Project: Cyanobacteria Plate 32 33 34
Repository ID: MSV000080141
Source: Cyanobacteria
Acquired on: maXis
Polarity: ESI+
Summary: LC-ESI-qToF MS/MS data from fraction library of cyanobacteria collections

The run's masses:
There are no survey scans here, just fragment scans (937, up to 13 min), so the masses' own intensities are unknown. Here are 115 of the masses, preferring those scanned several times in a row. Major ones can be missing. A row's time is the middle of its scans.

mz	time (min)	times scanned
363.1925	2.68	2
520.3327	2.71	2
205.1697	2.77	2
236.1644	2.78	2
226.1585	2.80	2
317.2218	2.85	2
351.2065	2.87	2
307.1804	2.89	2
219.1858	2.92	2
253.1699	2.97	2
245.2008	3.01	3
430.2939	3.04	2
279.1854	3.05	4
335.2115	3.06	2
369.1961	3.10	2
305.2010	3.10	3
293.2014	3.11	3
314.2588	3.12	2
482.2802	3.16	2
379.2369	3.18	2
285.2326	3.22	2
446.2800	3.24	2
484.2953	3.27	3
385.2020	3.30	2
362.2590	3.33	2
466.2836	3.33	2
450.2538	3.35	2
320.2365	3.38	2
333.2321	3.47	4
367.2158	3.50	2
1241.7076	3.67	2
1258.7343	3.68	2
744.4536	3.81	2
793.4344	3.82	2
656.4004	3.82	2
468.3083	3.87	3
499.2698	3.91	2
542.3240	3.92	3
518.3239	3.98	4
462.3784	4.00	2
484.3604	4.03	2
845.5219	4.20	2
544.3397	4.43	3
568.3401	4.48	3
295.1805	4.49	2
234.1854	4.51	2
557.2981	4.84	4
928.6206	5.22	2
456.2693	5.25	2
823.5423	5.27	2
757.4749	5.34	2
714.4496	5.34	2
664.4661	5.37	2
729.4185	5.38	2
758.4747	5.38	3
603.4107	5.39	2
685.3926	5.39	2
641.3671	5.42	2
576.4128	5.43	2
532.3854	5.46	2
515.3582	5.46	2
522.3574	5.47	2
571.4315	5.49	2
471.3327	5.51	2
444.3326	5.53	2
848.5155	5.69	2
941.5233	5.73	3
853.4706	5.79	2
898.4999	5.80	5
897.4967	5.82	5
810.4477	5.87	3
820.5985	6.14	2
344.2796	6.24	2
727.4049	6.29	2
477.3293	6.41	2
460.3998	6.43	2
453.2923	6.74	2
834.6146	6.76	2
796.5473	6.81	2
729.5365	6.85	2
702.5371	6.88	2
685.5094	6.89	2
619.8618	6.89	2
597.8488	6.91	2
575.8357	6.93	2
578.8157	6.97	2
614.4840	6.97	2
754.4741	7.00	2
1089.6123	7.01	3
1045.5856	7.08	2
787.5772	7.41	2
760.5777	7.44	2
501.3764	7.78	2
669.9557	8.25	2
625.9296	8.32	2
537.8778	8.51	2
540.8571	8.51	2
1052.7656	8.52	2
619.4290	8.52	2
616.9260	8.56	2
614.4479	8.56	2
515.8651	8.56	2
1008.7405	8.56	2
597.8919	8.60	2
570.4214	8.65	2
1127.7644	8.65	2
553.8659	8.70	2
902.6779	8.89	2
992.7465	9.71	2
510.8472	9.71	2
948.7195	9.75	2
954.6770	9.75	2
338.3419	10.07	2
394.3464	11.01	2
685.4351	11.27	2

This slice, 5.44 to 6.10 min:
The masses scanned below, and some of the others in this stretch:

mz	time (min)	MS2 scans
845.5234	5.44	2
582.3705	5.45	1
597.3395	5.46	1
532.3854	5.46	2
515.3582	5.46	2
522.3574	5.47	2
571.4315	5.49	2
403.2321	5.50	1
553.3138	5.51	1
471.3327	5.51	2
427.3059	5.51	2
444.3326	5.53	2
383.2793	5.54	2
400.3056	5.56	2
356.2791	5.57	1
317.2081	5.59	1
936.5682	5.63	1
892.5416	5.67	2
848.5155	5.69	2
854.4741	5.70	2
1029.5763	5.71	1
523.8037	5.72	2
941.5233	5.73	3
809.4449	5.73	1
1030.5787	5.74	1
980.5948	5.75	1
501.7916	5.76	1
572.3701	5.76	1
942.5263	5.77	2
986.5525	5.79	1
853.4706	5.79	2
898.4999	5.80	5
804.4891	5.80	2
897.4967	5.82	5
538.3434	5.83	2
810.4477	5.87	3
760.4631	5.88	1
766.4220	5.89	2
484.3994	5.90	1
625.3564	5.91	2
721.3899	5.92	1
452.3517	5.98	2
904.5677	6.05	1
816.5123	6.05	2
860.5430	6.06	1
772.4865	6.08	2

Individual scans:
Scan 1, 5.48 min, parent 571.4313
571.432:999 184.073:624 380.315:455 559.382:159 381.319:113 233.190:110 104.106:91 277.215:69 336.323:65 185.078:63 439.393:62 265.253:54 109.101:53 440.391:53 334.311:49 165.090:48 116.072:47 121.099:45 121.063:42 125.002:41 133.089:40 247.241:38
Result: Fragments with one fitting formula: 116.072 C5H10NO2+, 109.101 C8H13+, 104.106 C5H14NO+. No formula scored well. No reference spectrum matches.

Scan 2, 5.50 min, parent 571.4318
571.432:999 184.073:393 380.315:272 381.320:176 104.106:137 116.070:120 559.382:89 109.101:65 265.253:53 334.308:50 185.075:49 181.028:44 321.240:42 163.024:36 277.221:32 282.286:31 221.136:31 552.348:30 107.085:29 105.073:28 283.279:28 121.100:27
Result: Fragments with one fitting formula: 121.100 C9H13+, 116.070 C5H10NO2+, 109.101 C8H13+, 107.085 C8H11+, 104.106 C5H14NO+. No formula scored well. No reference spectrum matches.

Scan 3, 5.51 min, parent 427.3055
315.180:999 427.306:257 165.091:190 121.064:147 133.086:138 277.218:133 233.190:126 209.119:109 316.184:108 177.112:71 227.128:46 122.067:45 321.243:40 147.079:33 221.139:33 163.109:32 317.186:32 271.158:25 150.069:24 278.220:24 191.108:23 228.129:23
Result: [M+H]+ of C24H42O6, probably CC(C)(C)CC(C)(C)c1ccc(OCCOCCOCCOCCOCCO)cc1. Confidence 0.73. Likely class: Benzene and substituted derivatives.
Annotated peaks: m/z 427.306 precursor; m/z 315.180 C16H27O6+ (piece *c1ccc(OCCOCCOCCOCCOCCO)cc1); m/z 233.190 C16H25O+ (piece *CCOc1ccc(C(C)(C)CC(C)(C)C)cc1); m/z 227.128 C12H19O4+; m/z 165.091 C10H13O2+; m/z 121.064 C8H9O+
Candidates for C24H42O6 [M+H]+, with the chance of each: CC(C)(C)CC(C)(C)c1ccc(OCCOCCOCCOCCOCCO)cc1 (0.73); other (0.27)

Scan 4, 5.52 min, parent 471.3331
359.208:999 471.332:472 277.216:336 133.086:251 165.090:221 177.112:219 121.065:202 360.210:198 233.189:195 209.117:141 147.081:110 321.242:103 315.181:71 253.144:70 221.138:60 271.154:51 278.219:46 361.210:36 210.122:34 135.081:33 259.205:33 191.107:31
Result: Tentatively CC(C)(C)CC(C)(C)c1ccc(OCCOCCOCCOCCOCCOCCO)cc1 (C26H46O7, [M+H]+). Confidence 0.60. Likely class: Benzene and substituted derivatives.
Annotated peaks: m/z 471.332 precursor; m/z 359.208 C18H31O7+; m/z 321.242 C20H33O3+; m/z 315.181 C16H27O6+; m/z 277.216 C18H29O2+; m/z 271.154 C14H23O5+; m/z 253.144 C14H21O4+; m/z 233.189 C16H25O+; m/z 209.117 C12H17O3+; m/z 165.090 C10H13O2+; m/z 147.081 C10H11O+; m/z 121.065 C8H9O+
Candidates for C26H46O7 [M+H]+, with the chance of each: CC(C)(C)CC(C)(C)c1ccc(OCCOCCOCCOCCOCCOCCO)cc1 (0.60); other (0.40)

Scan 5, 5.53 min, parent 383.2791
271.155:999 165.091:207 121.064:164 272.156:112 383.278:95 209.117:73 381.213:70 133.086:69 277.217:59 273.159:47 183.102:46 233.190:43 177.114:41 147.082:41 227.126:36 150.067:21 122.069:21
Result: Tentatively Triton X-45(n=4), CC(C)(C)CC(C)(C)c1ccc(OCCOCCOCCOCCO)cc1 (C22H38O5, [M+H]+). Confidence 0.69. Likely class: Benzene and substituted derivatives.
Annotated peaks: m/z 383.278 precursor; m/z 277.217 C18H29O2+; m/z 271.155 C14H23O5+; m/z 233.190 C16H25O+; m/z 209.117 C12H17O3+; m/z 183.102 C10H15O3+; m/z 165.091 C10H13O2+; m/z 121.064 C8H9O+
Candidates for C22H38O5 [M+H]+, with the chance of each: Triton X-45(n=4), CC(C)(C)CC(C)(C)c1ccc(OCCOCCOCCOCCO)cc1 (0.69); CCCCCC(C)(C)c1ccc(OCCOCCOCCOCCO)cc1 (0.04); other (0.27)

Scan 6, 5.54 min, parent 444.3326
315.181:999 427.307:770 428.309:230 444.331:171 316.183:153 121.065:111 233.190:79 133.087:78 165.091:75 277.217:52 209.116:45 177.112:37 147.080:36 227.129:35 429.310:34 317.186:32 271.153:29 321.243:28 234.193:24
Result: Elutes with scan 3, and together they fit one molecule, C24H42O6, as [M+H]+ there and [M+NH4]+ here. [M+NH4]+ of C24H42O6, probably CC(C)(C)CC(C)(C)c1ccc(OCCOCCOCCOCCOCCO)cc1. Confidence 0.75. Likely class: Benzene and substituted derivatives.
Annotated peaks: m/z 444.331 precursor; m/z 427.307 C24H43O6+ loss of NH3; m/z 315.181 C16H27O6+ (piece *c1ccc(OCCOCCOCCOCCOCCO)cc1); m/z 233.190 C16H25O+ (piece *CCOc1ccc(C(C)(C)CC(C)(C)C)cc1); m/z 209.116 C12H17O3+; m/z 165.091 C10H13O2+; m/z 121.065 C8H9O+
Candidates for C24H42O6 [M+NH4]+, with the chance of each: CC(C)(C)CC(C)(C)c1ccc(OCCOCCOCCOCCOCCO)cc1 (0.75); CCCCCC(C)(C)c1ccc(OCCOCCOCCOCCOCCO)cc1 (0.05); other (0.20)

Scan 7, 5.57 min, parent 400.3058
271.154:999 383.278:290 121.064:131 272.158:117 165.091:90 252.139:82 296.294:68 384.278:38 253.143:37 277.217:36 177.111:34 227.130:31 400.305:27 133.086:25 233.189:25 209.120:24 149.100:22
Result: Comes out with scan 5, and together they fit one molecule, C22H38O5, as [M+H]+ there and [M+NH4]+ here. Tentatively Triton X-45(n=4), CC(C)(C)CC(C)(C)c1ccc(OCCOCCOCCOCCO)cc1 (C22H38O5, [M+NH4]+). Confidence 0.66. Likely class: Benzene and substituted derivatives.
Annotated peaks: m/z 400.305 precursor; m/z 383.278 C22H39O5+ loss of NH3; m/z 296.294 C19H38NO+; m/z 271.154 C14H23O5+; m/z 165.091 C10H13O2+; m/z 121.064 C8H9O+
Candidates for C22H38O5 [M+NH4]+, with the chance of each: Triton X-45(n=4), CC(C)(C)CC(C)(C)c1ccc(OCCOCCOCCOCCO)cc1 (0.66); CCCCCC(C)(C)c1ccc(OCCOCCOCCOCCO)cc1 (0.03); other (0.31)

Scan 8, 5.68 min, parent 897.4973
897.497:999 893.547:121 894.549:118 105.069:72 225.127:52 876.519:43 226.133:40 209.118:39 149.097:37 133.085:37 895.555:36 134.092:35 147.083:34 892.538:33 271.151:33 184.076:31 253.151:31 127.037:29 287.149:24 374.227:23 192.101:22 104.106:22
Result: Fragments with one fitting formula: 149.097 C10H13O+, 104.106 C5H14NO+. No formula scored well. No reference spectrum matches.

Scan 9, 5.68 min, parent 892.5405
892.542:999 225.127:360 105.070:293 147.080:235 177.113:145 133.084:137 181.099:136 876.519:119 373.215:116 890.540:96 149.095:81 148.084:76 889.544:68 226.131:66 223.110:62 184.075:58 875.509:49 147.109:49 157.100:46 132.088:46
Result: Losses from the precursor: NH3 to 875.509. Fragments with one fitting formula: 105.070 C8H9+. No formula scored well. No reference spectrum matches.

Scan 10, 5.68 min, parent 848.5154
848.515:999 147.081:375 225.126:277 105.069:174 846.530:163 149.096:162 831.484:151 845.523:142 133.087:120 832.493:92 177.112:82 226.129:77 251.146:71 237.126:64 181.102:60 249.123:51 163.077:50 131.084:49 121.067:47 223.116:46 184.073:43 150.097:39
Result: Losses from the precursor: NH3 to 831.484. Fragments with one fitting formula: 105.069 C8H9+. No formula scored well. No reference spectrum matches.

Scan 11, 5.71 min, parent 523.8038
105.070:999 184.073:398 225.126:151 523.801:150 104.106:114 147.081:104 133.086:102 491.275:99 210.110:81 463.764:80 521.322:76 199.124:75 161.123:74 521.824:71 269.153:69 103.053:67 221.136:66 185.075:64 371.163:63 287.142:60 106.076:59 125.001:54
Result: Fragments with one fitting formula: 105.070 C8H9+, 104.106 C5H14NO+. No formula scored well. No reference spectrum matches.

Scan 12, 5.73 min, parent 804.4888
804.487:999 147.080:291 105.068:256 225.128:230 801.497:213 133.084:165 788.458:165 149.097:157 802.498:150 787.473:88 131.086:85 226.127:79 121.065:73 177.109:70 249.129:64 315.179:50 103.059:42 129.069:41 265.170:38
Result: Ion formula probably C44H70NO12+. This scan alone may not settle the call.

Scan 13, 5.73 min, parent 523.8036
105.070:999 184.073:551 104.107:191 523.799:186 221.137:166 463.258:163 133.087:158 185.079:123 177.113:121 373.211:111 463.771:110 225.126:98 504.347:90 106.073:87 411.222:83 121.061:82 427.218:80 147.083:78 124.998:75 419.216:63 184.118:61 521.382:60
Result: Fragments with one fitting formula: 133.087 C6H13O3+, 105.070 C8H9+, 104.107 C5H14NO+. No formula scored well. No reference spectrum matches.

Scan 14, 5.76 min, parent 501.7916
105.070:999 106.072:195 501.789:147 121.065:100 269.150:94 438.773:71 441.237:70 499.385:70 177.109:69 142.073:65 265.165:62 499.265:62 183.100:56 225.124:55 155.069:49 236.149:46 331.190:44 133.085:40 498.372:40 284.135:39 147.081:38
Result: Fragments with one fitting formula: 121.065 C8H9O+, 105.070 C8H9+. No formula scored well. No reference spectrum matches.

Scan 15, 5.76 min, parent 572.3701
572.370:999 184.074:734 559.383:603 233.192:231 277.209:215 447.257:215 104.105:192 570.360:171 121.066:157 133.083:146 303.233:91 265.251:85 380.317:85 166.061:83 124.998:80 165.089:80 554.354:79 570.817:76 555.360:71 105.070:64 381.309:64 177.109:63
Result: Ion formula C30H55NO7P+; adduct and structure open. Confidence 0.97.
Annotated peaks: m/z 572.370 precursor; m/z 380.317 C23H42NO3+; m/z 303.233 C20H31O2+; m/z 265.251 C18H33O+; m/z 184.074 C5H15NO4P+; m/z 166.061 C9H10O3+•; m/z 105.070 C8H9+

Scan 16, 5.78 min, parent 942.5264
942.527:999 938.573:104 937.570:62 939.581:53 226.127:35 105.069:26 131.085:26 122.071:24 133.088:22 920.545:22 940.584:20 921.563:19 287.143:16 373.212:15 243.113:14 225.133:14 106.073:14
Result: Fragments with one fitting formula: 131.085 C10H11+, 105.069 C8H9+. No formula scored well. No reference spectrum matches.

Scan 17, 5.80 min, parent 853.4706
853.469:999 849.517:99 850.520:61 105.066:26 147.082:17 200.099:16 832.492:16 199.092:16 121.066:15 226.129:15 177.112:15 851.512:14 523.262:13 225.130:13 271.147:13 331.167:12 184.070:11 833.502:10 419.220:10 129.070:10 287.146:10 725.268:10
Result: Fragments with one fitting formula: 129.070 C10H9+, 121.066 C8H9O+. No formula scored well. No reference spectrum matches.

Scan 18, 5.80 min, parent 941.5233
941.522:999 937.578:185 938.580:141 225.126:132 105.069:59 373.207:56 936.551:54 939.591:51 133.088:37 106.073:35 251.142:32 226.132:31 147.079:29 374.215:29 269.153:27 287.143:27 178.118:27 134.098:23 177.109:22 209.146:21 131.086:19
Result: Fragments with one fitting formula: 131.086 C10H11+, 105.069 C8H9+. No formula scored well. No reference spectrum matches.

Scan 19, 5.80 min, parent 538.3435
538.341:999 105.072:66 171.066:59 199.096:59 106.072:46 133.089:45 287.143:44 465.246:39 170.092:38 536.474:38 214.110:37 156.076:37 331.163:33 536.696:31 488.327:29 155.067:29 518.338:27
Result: Ion formula probably C28H50NaO8+. The selected precursor is its M+1 isotope peak.

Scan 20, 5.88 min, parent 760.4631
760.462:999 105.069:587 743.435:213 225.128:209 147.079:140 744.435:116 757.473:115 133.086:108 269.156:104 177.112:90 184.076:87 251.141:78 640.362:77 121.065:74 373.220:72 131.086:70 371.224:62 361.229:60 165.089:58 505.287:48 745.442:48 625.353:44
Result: Losses from the precursor: NH3 to 743.435. Fragments with one fitting formula: 133.086 C6H13O3+, 131.086 C10H11+, 121.065 C8H9O+, 105.069 C8H9+. No formula scored well. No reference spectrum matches.

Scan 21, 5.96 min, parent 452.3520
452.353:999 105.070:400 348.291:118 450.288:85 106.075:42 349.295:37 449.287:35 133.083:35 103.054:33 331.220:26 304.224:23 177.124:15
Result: Fragments with one fitting formula: 105.070 C8H9+, 103.054 C8H7+. No formula scored well. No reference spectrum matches.

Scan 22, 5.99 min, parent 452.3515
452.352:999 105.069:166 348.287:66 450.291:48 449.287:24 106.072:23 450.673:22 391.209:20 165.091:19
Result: Fragments with one fitting formula: 105.069 C8H9+. Tentative formulas, best first: C30H46NO2+, score 0.35. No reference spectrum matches.

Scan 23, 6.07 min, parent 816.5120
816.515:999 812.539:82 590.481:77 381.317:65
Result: Ion formula probably C42H74NO14+. Confidence 0.52.
Annotated peaks: m/z 816.515 precursor; m/z 590.481 C36H64NO5+; m/z 381.317 C27H41O+

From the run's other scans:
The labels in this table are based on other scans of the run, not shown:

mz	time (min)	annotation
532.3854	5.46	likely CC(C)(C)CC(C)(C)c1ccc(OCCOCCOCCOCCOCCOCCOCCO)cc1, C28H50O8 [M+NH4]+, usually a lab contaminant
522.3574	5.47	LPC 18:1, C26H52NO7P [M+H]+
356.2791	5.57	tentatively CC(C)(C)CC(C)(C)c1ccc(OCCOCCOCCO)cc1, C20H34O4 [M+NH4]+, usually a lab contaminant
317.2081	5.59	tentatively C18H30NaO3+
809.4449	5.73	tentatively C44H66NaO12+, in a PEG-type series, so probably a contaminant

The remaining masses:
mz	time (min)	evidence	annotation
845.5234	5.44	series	probably an ethoxylated polymer, one of a series with steps of C2H4O
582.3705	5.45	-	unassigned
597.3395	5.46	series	probably an ethoxylated polymer, one of a series with steps of C2H4O
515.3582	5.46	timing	probably [M+H]+ of the molecule that gives 532.3854 (C28H50O8), usually a lab contaminant
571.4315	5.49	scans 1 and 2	unassigned
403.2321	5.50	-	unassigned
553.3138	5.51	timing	probably [M+K]+ of the molecule that gives 532.3854 (C28H50O8), usually a lab contaminant
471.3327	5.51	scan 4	tentatively CC(C)(C)CC(C)(C)c1ccc(OCCOCCOCCOCCOCCOCCO)cc1, C26H46O7 [M+H]+, usually a lab contaminant
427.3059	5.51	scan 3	likely CC(C)(C)CC(C)(C)c1ccc(OCCOCCOCCOCCOCCO)cc1, C24H42O6 [M+H]+, usually a lab contaminant
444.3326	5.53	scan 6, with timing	probably [M+NH4]+ of the molecule that gives 427.3059 (likely CC(C)(C)CC(C)(C)c1ccc(OCCOCCOCCOCCOCCO)cc1), usually a lab contaminant
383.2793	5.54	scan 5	tentatively Triton X-45(n=4), C22H38O5 [M+H]+, usually a lab contaminant
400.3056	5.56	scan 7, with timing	probably [M+NH4]+ of the molecule that gives 383.2793 (tentatively Triton X-45(n=4)), usually a lab contaminant
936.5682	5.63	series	probably an ethoxylated polymer, one of a series with steps of C2H4O
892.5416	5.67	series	probably an ethoxylated polymer, one of a series with steps of C2H4O
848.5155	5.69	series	probably an ethoxylated polymer, one of a series with steps of C2H4O
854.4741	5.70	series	probably an ethoxylated polymer, one of a series with steps of C2H4O
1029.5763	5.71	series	probably an ethoxylated polymer, one of a series with steps of C2H4O
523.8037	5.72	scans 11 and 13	unassigned
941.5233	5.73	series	probably an ethoxylated polymer, one of a series with steps of C2H4O
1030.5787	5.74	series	probably an ethoxylated polymer, one of a series with steps of C2H4O
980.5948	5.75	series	probably an ethoxylated polymer, one of a series with steps of C2H4O
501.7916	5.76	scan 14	unassigned
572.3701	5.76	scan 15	C30H55NO7P+
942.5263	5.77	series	probably an ethoxylated polymer, one of a series with steps of C2H4O
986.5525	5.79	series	probably an ethoxylated polymer, one of a series with steps of C2H4O
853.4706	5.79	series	probably an ethoxylated polymer, one of a series with steps of C2H4O
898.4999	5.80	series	probably an ethoxylated polymer, one of a series with steps of C2H4O
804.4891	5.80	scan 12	tentatively C44H70NO12+, in a PEG-type series, so probably a contaminant
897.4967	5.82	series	probably an ethoxylated polymer, one of a series with steps of C2H4O
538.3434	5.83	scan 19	perhaps an isotope peak of C28H50NaO8+
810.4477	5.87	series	probably an ethoxylated polymer, one of a series with steps of C2H4O
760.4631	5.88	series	probably an ethoxylated polymer, one of a series with steps of C2H4O
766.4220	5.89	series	probably an ethoxylated polymer, one of a series with steps of C2H4O
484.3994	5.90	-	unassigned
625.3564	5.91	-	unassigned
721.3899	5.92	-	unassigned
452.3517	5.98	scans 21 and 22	unassigned
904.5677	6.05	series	probably an ethoxylated polymer, one of a series with steps of C2H4O
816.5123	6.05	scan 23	tentatively C42H74NO14+, in a PEG-type series, so probably a contaminant
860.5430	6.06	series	probably an ethoxylated polymer, one of a series with steps of C2H4O
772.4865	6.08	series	probably an ethoxylated polymer, one of a series with steps of C2H4O

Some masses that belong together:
- At 5.46 min, 3 masses probably come from one molecule, likely CC(C)(C)CC(C)(C)c1ccc(OCCOCCOCCOCCOCCOCCOCCO)cc1 (C28H50O8), usually a lab contaminant: 532.3854 [M+NH4]+, 515.3582 [M+H]+ and 553.3138 [M+K]+.
- At 5.51 min, 2 masses probably come from one molecule, likely CC(C)(C)CC(C)(C)c1ccc(OCCOCCOCCOCCOCCO)cc1 (C24H42O6), usually a lab contaminant: 427.3059 [M+H]+ and 444.3326 [M+NH4]+.
- At 5.54 min, 2 masses probably come from one molecule, tentatively Triton X-45(n=4) (C22H38O5), usually a lab contaminant: 383.2793 [M+H]+ and 400.3056 [M+NH4]+.